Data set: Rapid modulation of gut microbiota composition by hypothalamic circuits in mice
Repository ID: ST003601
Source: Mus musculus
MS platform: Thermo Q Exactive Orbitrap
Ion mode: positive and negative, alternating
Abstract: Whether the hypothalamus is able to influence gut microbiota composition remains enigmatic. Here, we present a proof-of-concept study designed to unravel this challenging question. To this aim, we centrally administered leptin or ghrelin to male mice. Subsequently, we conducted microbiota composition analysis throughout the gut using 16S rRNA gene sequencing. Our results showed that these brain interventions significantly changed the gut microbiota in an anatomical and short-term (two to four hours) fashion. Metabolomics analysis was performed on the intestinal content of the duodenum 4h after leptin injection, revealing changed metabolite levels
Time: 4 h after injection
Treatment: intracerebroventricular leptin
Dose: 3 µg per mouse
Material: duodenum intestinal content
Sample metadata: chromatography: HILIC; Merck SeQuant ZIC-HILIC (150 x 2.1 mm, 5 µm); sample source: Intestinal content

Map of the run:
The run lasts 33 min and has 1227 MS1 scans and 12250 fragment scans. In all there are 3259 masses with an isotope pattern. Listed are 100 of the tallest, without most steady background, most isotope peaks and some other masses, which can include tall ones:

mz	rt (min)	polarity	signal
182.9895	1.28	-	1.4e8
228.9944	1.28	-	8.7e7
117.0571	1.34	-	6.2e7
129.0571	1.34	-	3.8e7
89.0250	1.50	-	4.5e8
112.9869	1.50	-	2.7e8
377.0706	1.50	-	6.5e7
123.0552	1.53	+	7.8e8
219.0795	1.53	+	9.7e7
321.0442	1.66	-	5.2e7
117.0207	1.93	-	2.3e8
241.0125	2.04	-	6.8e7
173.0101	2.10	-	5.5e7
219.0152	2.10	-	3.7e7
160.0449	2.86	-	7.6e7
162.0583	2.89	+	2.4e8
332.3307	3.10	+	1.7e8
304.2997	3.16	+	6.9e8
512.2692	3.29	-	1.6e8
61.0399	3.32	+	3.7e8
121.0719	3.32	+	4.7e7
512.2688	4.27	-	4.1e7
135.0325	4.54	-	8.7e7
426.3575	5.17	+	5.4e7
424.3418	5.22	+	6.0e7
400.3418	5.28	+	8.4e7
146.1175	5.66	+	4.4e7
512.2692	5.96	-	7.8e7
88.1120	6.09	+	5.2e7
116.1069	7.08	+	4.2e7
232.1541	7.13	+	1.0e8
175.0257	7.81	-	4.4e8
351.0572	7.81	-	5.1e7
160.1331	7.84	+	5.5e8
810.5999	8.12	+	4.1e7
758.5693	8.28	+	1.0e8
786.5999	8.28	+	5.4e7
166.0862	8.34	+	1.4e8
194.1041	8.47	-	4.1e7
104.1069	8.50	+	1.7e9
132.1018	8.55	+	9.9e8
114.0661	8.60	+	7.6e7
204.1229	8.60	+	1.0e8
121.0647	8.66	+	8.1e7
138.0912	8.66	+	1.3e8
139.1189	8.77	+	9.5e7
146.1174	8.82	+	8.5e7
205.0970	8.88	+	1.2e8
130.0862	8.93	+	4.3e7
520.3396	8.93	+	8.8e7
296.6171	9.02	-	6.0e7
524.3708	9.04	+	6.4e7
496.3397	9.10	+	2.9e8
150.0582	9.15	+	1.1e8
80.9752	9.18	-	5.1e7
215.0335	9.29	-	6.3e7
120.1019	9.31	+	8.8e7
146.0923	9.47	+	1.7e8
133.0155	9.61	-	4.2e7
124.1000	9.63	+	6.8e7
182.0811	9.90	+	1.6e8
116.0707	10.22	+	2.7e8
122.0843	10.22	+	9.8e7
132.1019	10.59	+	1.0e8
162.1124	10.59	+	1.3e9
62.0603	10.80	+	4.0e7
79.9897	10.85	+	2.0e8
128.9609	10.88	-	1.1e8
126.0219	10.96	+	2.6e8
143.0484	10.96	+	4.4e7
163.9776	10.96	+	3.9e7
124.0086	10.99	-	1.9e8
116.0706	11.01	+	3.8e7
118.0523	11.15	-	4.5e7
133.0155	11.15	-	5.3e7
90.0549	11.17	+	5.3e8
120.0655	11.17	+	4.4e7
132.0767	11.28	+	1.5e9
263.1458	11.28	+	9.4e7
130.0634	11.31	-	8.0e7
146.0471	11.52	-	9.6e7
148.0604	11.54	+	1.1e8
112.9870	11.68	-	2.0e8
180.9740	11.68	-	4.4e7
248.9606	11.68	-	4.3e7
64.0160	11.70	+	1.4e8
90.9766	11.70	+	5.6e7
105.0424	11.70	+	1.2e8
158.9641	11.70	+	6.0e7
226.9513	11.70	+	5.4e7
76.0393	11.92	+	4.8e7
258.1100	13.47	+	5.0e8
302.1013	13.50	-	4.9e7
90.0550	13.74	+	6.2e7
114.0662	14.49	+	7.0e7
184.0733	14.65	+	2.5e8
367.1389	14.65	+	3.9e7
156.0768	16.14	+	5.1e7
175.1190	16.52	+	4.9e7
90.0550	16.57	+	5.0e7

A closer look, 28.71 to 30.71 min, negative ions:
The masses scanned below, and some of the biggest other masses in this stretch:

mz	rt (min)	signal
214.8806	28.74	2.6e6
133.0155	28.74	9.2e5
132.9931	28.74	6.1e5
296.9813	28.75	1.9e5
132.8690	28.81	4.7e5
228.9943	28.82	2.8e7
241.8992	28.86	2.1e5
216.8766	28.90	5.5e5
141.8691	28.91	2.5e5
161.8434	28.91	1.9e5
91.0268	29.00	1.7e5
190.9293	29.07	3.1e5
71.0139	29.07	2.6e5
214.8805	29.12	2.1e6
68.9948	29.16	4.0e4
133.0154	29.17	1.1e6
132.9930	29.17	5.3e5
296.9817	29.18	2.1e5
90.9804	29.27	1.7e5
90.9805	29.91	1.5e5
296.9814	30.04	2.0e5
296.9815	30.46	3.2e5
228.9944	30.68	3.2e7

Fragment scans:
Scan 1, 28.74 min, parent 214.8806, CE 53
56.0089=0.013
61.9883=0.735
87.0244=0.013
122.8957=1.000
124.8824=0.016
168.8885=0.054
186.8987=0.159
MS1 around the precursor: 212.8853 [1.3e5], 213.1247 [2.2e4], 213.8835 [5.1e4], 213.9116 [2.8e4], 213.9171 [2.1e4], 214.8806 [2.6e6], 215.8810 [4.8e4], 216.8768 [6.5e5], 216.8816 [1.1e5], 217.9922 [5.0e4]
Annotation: Likely inorganic or metal-containing ion.

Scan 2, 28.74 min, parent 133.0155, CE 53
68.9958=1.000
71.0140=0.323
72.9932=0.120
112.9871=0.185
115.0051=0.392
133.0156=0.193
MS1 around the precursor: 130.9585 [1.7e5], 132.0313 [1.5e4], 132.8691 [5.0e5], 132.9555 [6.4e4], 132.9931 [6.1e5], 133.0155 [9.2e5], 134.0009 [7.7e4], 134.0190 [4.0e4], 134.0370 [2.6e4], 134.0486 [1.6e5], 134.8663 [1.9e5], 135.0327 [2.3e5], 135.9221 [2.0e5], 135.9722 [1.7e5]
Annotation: Tentative composition C5HN4O-. This scan alone may not settle the call. The spectrum may be mixed.

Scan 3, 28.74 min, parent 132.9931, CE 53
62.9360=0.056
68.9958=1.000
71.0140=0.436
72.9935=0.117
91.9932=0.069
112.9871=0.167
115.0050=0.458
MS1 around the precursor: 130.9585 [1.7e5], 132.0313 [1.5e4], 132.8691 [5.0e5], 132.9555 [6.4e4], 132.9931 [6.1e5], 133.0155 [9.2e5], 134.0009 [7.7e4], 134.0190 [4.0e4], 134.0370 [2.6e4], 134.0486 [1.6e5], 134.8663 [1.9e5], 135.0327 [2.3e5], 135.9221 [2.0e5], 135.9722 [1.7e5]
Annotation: Low-mass fragments fit 71.0140 C3H3O2-. The spectrum may be mixed.

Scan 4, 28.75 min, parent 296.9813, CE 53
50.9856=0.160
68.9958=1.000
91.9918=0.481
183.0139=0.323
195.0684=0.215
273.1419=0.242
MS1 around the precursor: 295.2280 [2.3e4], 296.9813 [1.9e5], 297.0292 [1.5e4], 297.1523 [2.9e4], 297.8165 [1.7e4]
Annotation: Tentative composition C5H4F6NaO6-. This ion alone may not settle the call.
Assigned peaks: 50.9856: CNaO-

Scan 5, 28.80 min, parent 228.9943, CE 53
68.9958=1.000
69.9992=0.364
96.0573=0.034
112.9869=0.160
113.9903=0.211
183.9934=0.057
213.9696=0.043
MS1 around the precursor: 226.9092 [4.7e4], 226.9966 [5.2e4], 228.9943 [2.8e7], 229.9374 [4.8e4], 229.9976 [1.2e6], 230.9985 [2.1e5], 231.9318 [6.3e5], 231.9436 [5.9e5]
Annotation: Composition C4H3F6O4-; not identified further. Likely class: Organooxygen compounds. This scan alone may not settle the call.
Assigned peaks: 68.9958: CF3-

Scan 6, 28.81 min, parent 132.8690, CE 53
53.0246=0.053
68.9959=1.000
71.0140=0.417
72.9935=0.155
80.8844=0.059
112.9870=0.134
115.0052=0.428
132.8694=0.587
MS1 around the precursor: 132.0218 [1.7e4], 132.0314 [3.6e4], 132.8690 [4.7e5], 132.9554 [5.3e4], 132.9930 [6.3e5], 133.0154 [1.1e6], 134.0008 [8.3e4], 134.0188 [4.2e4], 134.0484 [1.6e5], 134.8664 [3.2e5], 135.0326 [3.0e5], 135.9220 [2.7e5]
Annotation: Unknown. The spectrum may be mixed.

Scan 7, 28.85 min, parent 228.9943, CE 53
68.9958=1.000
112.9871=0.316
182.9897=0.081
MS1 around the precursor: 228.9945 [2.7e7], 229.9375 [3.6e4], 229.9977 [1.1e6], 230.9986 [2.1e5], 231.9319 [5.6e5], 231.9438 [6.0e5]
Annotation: Tentative composition C4H3F6O4-.
Assigned peaks: 68.9958: CF3-; 182.9897: C3HF6O2-

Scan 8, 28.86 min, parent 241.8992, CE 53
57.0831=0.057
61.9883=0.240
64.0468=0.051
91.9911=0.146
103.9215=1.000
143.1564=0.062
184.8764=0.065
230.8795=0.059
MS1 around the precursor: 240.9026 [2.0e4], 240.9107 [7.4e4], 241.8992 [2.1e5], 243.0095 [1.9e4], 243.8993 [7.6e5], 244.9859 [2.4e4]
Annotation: Likely inorganic or metal-containing ion. This scan alone may not settle the call.

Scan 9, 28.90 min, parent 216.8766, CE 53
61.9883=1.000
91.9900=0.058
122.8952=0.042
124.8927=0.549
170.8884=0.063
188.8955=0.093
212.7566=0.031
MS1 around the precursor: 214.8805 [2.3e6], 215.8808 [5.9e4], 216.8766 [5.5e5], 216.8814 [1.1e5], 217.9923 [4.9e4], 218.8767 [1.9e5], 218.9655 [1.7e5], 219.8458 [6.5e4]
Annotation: Likely inorganic or metal-containing ion.

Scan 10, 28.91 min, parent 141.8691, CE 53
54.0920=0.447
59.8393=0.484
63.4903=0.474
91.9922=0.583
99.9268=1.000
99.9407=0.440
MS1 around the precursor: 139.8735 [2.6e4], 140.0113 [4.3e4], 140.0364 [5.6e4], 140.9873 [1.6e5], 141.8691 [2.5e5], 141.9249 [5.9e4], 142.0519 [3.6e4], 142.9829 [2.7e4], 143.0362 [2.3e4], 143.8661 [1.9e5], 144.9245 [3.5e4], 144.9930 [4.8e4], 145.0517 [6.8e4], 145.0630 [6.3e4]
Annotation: Likely inorganic or metal-containing ion. This scan alone may not settle the call.

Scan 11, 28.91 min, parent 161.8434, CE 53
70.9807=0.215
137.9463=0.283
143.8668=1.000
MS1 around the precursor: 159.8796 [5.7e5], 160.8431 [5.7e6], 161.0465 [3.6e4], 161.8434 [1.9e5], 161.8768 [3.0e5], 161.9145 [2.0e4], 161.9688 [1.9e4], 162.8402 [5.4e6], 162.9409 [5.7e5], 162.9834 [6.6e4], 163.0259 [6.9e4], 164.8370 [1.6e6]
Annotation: Likely inorganic or metal-containing ion. This scan alone may not settle the call. The spectrum may be mixed.

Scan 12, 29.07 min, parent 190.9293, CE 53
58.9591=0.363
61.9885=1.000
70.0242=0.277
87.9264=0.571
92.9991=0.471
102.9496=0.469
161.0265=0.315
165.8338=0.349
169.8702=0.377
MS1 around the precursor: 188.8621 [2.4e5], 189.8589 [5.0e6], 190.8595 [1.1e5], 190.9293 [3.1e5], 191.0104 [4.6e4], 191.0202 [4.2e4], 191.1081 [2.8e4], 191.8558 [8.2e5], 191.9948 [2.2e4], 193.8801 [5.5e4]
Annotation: Likely inorganic or metal-containing ion. This scan alone may not settle the call.

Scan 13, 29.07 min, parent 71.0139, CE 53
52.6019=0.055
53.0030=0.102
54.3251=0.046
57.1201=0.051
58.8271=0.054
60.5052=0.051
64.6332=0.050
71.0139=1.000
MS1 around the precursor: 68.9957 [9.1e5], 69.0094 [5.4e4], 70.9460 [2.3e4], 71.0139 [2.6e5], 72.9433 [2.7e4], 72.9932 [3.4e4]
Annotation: Composition C3H3O2-; not identified further. This scan alone may not settle the call.

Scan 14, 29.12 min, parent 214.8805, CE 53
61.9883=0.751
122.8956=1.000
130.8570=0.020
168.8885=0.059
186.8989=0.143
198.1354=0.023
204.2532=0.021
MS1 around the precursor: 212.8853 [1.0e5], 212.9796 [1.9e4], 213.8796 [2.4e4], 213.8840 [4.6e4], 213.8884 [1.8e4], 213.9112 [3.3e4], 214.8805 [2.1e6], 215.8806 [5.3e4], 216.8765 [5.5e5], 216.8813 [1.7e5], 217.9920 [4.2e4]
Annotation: Likely inorganic or metal-containing ion.

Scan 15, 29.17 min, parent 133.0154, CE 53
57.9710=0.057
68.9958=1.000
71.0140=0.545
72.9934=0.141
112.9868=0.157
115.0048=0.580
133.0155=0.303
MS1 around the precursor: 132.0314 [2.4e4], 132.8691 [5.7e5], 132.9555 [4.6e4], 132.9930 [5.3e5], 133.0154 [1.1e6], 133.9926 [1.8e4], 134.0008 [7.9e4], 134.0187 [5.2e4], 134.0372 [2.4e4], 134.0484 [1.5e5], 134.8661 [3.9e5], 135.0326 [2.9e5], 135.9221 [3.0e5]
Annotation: Tentative composition C5HN4O-. This scan alone may not settle the call. The spectrum may be mixed.

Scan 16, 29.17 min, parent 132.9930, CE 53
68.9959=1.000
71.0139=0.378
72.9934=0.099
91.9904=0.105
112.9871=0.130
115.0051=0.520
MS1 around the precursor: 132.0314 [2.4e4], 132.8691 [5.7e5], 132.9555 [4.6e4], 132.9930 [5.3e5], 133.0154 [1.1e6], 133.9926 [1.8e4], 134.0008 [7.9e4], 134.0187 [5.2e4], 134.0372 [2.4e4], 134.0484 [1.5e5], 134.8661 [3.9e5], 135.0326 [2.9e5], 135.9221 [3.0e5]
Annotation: Low-mass fragments fit 71.0139 C3H3O2-. The spectrum may be mixed.

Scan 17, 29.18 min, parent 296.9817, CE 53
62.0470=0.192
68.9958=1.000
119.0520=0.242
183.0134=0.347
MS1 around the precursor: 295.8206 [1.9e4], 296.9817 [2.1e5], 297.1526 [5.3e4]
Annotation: Tentative composition C5H4F6NaO6-. This ion alone may not settle the call.

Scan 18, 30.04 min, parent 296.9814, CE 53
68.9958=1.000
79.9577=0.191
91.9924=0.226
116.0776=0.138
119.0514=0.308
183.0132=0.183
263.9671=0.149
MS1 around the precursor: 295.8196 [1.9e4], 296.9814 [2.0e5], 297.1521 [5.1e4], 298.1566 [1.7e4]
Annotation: Composition C5H4F6NaO6-; not identified further. This ion alone may not settle the call.

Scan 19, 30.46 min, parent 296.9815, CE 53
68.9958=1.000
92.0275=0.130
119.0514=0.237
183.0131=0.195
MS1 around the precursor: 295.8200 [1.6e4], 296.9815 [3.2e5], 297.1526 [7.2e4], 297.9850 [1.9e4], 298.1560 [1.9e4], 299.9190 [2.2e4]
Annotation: Composition C5H4F6NaO6-; not identified further. This ion alone may not settle the call.

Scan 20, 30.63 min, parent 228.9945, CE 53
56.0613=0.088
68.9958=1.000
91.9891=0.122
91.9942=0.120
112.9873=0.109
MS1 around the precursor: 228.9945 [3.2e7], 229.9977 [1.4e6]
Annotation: Tentative composition C4H3F6O4-. This scan alone may not settle the call.
Assigned peaks: 68.9958: CF3-

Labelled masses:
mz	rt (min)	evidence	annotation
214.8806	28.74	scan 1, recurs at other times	probably an inorganic or metal-containing ion (perhaps background, or a peak's tail)
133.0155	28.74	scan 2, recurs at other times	tentatively C5HN4O- (the spectrum may be mixed) (perhaps background, or a peak's tail)
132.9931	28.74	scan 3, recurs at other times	not assigned (perhaps background, or a peak's tail)
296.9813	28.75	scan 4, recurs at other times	tentatively C5H4F6NaO6- (perhaps background, or a peak's tail)
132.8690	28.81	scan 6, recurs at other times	not assigned (perhaps background, or a peak's tail)
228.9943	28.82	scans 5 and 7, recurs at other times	probably C4H3F6O4- (perhaps background, or a peak's tail)
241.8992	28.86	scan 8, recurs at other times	probably an inorganic or metal-containing ion (perhaps background, or a peak's tail)
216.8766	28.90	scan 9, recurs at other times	probably an inorganic or metal-containing ion (perhaps background, or a peak's tail)
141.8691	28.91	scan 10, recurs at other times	probably an inorganic or metal-containing ion (perhaps background, or a peak's tail)
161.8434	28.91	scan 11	probably an inorganic or metal-containing ion
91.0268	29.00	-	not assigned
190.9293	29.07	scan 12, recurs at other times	probably an inorganic or metal-containing ion (perhaps background, or a peak's tail)
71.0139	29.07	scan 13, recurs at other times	probably C3H3O2- (perhaps background, or a peak's tail)
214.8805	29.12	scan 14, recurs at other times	probably an inorganic or metal-containing ion (perhaps background, or a peak's tail)
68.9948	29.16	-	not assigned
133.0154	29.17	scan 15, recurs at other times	tentatively C5HN4O- (the spectrum may be mixed) (perhaps background, or a peak's tail)
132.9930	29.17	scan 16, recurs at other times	not assigned (perhaps background, or a peak's tail)
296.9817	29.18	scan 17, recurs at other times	tentatively C5H4F6NaO6- (perhaps background, or a peak's tail)
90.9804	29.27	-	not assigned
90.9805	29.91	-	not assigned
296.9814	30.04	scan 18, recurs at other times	probably C5H4F6NaO6- (perhaps background, or a peak's tail)
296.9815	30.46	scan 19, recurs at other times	probably C5H4F6NaO6- (perhaps background, or a peak's tail)
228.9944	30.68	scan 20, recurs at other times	tentatively C4H3F6O4- (perhaps background, or a peak's tail)